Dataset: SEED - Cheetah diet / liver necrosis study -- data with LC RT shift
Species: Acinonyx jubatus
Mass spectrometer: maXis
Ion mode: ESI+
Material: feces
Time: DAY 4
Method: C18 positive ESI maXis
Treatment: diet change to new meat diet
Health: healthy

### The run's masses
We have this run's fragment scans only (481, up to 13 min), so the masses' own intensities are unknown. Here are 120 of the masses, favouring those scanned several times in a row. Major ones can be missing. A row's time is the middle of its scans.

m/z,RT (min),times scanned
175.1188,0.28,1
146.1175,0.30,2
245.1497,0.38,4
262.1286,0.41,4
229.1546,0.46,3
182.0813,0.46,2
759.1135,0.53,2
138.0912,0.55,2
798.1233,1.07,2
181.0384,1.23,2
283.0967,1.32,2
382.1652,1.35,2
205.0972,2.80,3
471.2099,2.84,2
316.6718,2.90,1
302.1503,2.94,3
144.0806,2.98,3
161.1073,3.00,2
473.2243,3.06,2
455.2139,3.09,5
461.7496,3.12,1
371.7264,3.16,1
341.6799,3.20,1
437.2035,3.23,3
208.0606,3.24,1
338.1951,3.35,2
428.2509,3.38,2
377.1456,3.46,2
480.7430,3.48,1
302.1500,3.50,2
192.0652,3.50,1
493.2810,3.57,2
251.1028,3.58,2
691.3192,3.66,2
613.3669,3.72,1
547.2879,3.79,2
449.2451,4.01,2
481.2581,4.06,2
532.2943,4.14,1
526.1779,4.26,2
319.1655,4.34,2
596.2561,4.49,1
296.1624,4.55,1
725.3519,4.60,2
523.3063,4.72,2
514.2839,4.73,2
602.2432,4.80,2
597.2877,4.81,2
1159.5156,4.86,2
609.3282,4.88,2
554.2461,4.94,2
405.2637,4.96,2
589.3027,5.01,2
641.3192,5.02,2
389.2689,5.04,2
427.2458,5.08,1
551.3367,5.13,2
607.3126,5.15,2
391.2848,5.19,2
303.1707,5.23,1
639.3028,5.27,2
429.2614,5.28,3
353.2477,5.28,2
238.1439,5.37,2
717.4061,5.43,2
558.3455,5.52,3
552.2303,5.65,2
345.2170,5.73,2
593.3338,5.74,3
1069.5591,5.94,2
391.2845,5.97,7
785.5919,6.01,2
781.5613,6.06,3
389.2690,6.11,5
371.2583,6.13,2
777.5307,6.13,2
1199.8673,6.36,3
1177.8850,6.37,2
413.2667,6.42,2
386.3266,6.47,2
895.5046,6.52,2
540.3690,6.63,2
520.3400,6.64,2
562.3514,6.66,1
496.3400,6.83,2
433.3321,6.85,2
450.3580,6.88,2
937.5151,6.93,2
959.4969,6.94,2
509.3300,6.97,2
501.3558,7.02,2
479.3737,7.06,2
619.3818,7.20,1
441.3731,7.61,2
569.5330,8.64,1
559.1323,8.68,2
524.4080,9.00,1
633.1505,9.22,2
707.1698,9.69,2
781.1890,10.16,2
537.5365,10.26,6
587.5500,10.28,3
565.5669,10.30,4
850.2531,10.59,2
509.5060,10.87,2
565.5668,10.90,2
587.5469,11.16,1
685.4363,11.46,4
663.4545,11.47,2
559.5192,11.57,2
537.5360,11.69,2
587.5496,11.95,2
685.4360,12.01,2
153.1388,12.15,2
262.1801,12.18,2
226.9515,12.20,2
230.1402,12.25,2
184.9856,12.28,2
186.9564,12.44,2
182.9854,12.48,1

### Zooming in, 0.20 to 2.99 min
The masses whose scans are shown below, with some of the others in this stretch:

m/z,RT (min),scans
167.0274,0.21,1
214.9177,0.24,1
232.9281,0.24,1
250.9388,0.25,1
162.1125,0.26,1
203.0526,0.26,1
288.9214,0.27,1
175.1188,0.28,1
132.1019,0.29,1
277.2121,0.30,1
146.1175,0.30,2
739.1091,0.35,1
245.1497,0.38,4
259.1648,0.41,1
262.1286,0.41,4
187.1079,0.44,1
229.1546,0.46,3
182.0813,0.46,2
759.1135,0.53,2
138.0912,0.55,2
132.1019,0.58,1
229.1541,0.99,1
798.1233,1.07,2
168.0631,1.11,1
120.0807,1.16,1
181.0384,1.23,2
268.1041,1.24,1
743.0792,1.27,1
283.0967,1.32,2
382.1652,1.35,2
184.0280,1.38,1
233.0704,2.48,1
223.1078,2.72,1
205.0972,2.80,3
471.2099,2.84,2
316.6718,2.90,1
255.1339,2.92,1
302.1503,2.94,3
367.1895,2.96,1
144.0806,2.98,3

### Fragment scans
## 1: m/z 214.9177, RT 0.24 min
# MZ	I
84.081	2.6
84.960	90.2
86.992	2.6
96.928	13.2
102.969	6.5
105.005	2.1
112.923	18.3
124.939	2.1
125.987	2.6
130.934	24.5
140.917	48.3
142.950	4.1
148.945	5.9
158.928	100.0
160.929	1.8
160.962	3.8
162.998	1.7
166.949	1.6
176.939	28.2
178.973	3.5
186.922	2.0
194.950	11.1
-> Likely inorganic or metal-containing ion.

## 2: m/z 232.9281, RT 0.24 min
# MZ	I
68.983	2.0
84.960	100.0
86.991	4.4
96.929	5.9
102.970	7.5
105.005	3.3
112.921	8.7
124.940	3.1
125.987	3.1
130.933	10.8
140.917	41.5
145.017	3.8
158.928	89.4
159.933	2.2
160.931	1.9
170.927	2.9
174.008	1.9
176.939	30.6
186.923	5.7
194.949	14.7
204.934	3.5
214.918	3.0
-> Likely inorganic or metal-containing ion.

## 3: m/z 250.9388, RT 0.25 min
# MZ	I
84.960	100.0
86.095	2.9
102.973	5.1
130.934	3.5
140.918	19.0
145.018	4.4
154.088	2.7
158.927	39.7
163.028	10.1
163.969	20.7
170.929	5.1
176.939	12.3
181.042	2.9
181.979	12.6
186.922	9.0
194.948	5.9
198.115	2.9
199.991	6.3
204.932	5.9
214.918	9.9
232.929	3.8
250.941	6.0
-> Likely inorganic or metal-containing ion.

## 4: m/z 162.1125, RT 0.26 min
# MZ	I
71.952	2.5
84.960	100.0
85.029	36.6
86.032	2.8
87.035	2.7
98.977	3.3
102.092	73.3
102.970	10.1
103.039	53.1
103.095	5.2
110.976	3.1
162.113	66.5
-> The ion is C7H16NO3+. This scan alone may not settle the call.
Assigned peaks: 85.029: C4H5O2+; 102.092: C5H12NO+ (C2H4O2 lost); 103.039: C4H7O3+ (C3H9N lost); 162.113: C7H16NO3+ (precursor)

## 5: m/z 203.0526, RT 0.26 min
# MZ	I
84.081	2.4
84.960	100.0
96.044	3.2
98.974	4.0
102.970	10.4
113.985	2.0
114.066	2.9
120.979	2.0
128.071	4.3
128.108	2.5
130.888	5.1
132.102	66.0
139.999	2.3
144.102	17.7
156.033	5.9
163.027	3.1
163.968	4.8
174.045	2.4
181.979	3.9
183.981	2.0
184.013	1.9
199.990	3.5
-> Tentative composition C6H12NaO6+. May be an in-source fragment. Some main peaks are unassigned, so the spectrum may be mixed.

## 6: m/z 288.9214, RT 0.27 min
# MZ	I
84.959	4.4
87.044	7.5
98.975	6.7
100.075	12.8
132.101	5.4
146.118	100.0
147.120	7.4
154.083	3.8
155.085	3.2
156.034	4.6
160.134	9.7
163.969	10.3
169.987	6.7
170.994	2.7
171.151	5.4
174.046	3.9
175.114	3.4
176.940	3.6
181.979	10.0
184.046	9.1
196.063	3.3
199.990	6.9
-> Low-mass fragments fit 87.044 C4H7O2+.

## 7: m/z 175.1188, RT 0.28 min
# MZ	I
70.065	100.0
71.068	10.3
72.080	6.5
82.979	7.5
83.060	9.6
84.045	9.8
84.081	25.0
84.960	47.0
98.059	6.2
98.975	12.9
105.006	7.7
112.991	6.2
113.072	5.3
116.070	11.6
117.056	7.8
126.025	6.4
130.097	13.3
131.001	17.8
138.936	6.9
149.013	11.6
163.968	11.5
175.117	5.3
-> [M+H]+ of C6H14N4O2; best candidate, uncertain: Arginine, NC(N)=NCCCC(N)C(=O)O.
Structure candidates for C6H14N4O2 [M+H]+, most likely first: Arginine, NC(N)=NCCCC(N)C(=O)O, p=63%; none of these, p=37%
Assigned peaks: 70.065: C4H8N+; 72.080: C4H10N+; 83.060: C4H7N2+ (C2H8N2O2 lost); 84.045: C4H6NO+ (C2H9N3O lost); 84.081: C5H10N+ (CH5N3O2 lost); 116.070: C5H10NO2+ (CH5N3 lost); 130.097: C5H12N3O+ (CH3NO lost)

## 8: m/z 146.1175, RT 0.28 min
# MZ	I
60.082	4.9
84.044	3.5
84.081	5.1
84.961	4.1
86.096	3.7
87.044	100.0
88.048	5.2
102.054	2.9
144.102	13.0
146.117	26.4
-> [M]+ of C7H16NO2; best candidate, uncertain: Acetylcholine, CC(=O)OCC[N+](C)(C)C.
Structure candidates for C7H16NO2 [M]+, most likely first: Acetylcholine, CC(=O)OCC[N+](C)(C)C, p=57%; Deoxycarnitine, C[N+](C)(C)CCCC(=O)O, p=9%; none of these, p=34%
Assigned peaks: 84.081: C5H10N+ (C2H6O2 lost); 87.044: C4H7O2+ (C3H9N lost); 146.117: C7H16NO2+ (precursor)

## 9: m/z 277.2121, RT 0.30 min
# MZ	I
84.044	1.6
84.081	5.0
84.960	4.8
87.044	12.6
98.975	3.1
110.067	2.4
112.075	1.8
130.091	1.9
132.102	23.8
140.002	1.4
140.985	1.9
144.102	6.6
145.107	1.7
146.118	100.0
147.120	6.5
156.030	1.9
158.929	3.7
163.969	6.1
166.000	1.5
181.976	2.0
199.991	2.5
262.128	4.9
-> Low-mass fragments fit 146.118 C7H16NO2+, 144.102 C7H14NO2+, 132.102 C6H14NO2+, 87.044 C4H7O2+, 84.081 C5H10N+. Formula candidates: C13H29N2O4+ 0.32.

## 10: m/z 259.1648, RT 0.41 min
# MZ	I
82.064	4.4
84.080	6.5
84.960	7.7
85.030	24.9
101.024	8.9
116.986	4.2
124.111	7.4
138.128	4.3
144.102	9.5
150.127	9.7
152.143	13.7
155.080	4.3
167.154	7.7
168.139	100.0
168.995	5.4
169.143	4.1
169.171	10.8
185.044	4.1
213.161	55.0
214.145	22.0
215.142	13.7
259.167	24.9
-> The ion is C12H23N2O4+. This scan alone may not settle the call.

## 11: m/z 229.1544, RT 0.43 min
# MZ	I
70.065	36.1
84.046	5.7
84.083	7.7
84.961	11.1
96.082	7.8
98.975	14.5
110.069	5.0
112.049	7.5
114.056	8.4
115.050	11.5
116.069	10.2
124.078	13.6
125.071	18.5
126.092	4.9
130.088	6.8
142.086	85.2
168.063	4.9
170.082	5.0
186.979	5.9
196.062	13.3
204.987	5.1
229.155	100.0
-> Tentative composition C11H21N2O3+. This scan alone may not settle the call.
Assigned peaks: 70.065: C4H8N+; 114.056: C5H8NO2+; 115.050: C4H7N2O2+; 125.071: C6H9N2O+; 126.092: C7H12NO+; 142.086: C7H12NO2+ (C4H9NO lost); 229.155: C11H21N2O3+ (precursor)

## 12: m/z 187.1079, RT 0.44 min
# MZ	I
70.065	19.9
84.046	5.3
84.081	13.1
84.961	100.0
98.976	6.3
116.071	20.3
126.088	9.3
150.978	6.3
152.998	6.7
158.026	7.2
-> The ion is C8H15N2O3+. May be an in-source fragment. Some main peaks are unassigned, so the spectrum may be mixed.

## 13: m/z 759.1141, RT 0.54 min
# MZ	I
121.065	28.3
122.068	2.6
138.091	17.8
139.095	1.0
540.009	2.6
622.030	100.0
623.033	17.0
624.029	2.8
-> Low-mass fragments fit 138.091 C8H12NO+, 121.065 C8H9O+.

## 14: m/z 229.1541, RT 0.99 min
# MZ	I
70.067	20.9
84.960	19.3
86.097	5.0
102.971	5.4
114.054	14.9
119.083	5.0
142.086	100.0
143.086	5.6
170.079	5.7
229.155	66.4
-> [M]+ of C11H21N2O3; best candidate, uncertain: Tmap, CC(C(=O)N1CCCC1C(=O)[O-])[N+](C)(C)C. This scan alone may not settle the call.
Structure candidates for C11H20N2O3 [M]+, most likely first: Tmap, CC(C(=O)N1CCCC1C(=O)[O-])[N+](C)(C)C, p=54%; none of these, p=46%
Assigned peaks: 86.097: C5H12N+; 142.086: C7H12NO2+ (C4H9NO lost); 229.155: C11H21N2O3+ (precursor)

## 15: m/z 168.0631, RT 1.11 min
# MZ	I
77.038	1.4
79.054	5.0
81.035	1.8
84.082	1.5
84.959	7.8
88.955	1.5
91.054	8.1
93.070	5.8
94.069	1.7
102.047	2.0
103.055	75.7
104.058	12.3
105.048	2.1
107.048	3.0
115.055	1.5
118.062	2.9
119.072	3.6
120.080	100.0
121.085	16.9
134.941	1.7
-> Unknown.

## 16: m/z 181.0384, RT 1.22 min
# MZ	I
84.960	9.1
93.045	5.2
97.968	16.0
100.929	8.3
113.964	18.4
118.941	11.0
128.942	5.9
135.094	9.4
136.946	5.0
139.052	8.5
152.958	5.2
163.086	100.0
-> Likely inorganic or metal-containing ion. This scan alone may not settle the call.

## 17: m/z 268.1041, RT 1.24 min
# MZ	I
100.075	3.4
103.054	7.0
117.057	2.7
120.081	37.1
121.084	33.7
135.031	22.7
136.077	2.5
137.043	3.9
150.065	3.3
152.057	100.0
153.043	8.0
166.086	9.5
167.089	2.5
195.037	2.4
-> [M+H]+ of C10H13N5O4; best candidate, uncertain: 2'-Deoxyguanosine, N=c1nc(O)c2ncn(C3CC(O)C(CO)O3)c2[nH]1.
Structure candidates for C10H13N5O4 [M+H]+, most likely first: 2'-Deoxyguanosine, N=c1nc(O)c2ncn(C3CC(O)C(CO)O3)c2[nH]1, p=57%; Nc1nc(=O)c2ncn(C3OC(CO)CC3O)c2[nH]1, p=4%; none of these, p=39%
Assigned peaks: 120.081: C8H10N+; 135.031: C5H3N4O+; 152.057: C5H6N5O+

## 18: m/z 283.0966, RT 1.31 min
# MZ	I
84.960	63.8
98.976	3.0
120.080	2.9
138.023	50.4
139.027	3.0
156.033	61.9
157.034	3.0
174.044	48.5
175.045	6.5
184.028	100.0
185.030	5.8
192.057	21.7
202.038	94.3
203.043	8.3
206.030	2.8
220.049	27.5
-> Probably not a sample metabolite as such: calcium adduct ion, CaC11H19N2O4+.

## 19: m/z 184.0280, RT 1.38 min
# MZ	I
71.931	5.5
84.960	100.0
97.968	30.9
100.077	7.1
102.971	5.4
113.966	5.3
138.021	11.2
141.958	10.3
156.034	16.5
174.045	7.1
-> Likely inorganic or metal-containing ion.

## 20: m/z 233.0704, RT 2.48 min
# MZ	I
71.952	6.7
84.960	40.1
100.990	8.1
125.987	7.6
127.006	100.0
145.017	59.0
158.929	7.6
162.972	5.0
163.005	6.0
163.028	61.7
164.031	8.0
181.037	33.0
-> Probably not a sample metabolite as such: calcium adduct ion, CaC8H17O5+.

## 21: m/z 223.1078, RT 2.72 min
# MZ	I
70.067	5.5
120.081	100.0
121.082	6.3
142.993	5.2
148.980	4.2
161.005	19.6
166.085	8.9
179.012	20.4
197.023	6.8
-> [M+H]+ of C11H14N2O3; a weak lead is Glycyl-phenylalanine, NCC(=O)NC(Cc1ccccc1)C(=O)O or something close to it.
Assigned peaks: 120.081: C8H10N+

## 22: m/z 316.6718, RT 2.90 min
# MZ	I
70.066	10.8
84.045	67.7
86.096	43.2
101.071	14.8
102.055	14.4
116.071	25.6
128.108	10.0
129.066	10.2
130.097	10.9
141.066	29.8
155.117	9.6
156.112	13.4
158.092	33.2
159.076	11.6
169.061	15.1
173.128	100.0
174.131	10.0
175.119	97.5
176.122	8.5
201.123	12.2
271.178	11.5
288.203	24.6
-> Low-mass fragments fit 116.071 C5H10NO2+, 102.055 C4H8NO2+, 101.071 C4H9N2O+, 86.096 C5H12N+, 84.045 C4H6NO+, 70.066 C4H8N+. Often a marker: 86.096 (leucine or isoleucine immonium), 84.045 (glutamate or glutamine fragment); isomers are possible.

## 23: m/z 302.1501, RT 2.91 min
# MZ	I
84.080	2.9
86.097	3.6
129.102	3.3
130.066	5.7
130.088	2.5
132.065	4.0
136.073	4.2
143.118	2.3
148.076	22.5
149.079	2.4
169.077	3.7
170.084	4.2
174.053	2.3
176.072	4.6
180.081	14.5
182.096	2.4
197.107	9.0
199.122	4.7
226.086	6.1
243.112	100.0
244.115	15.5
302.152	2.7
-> Likely trp-pro, NC(Cc1c[nH]c2ccccc12)C(=O)N1CCCC1C(=O)O or a close isomer (C16H19N3O3, [M+H]+). This scan alone may not settle the call.
Assigned peaks: 130.066: C9H8N+; 132.065: C5H10NO3+; 148.076: C9H10NO+; 176.072: C10H10NO2+; 180.081: C13H10N+; 197.107: C13H13N2+; 199.122: C13H15N2+; 226.086: C14H12NO2+ (C2H8N2O lost); 243.112: C14H15N2O2+ (C2H5NO lost); 302.152: C16H20N3O3+ (precursor)

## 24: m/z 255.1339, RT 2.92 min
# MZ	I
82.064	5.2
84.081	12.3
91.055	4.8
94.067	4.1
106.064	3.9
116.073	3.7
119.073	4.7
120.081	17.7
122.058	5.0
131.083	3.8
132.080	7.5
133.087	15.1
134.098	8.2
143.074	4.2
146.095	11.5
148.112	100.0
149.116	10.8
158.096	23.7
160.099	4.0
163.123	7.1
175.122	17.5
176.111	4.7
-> Likely formula C12H18N2O4 ([M+H]+, ion C12H19N2O4+).
Assigned peaks: 82.064: C5H8N+; 84.081: C5H10N+; 91.055: C7H7+; 120.081: C8H10N+; 132.080: C9H10N+; 133.087: C6H13O3+; 148.112: C10H14N+; 158.096: C11H12N+; 163.123: C10H15N2+ (C2H4O4 lost)

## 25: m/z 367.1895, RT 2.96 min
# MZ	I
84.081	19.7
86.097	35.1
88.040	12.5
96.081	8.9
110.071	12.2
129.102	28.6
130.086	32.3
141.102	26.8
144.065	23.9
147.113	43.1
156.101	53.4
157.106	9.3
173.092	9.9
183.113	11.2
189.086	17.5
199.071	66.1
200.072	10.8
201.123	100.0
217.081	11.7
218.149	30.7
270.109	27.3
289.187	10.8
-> Low-mass fragments fit 173.092 C7H13N2O3+, 147.113 C6H15N2O2+, 141.102 C7H13N2O+, 129.102 C6H13N2O+, 110.071 C5H8N3+, 96.081 C6H10N+, 88.040 C3H6NO2+, 84.081 C5H10N+. Often a marker: 84.081 (lysine or pipecolate immonium); isomers are possible.

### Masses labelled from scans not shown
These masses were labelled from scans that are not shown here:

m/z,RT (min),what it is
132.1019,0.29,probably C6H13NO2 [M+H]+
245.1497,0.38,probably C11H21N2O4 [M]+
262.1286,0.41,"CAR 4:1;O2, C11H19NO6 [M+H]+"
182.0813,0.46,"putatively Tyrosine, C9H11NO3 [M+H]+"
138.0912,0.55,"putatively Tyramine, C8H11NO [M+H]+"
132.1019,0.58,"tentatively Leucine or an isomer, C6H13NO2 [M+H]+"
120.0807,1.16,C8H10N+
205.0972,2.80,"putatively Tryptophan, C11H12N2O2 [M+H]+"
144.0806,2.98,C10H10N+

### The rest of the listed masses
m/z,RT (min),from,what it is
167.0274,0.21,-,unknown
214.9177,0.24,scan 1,probably an inorganic or metal-containing ion
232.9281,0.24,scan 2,probably an inorganic or metal-containing ion
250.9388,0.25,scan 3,probably an inorganic or metal-containing ion
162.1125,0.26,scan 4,probably C7H16NO3+
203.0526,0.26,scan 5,tentatively C6H12NaO6+ (the spectrum may be mixed)
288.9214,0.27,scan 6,unknown
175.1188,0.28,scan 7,"tentatively Arginine, C6H14N4O2 [M+H]+"
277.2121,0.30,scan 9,unknown
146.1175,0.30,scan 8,"tentatively Acetylcholine, C7H16NO2 [M]+"
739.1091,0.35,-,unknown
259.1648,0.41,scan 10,probably C12H23N2O4+
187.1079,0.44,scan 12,probably C8H15N2O3+ (the spectrum may be mixed)
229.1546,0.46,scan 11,tentatively C11H21N2O3+
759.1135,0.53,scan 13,unknown
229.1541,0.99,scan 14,"tentatively Tmap, C11H21N2O3 [M]+"
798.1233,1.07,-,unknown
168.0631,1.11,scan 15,unknown
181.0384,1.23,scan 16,probably an inorganic or metal-containing ion
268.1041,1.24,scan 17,"tentatively 2'-Deoxyguanosine, C10H13N5O4 [M+H]+"
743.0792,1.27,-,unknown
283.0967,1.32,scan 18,probably a calcium adduct ion
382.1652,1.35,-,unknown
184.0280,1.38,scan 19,probably an inorganic or metal-containing ion
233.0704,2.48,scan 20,probably a calcium adduct ion
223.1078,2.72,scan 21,"tentatively Glycyl-phenylalanine or an isomer, C11H14N2O3 [M+H]+"
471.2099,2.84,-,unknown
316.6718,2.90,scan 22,unknown
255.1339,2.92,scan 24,probably C12H18N2O4 [M+H]+
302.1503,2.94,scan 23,"likely trp-pro or an isomer, C16H19N3O3 [M+H]+"
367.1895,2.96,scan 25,unknown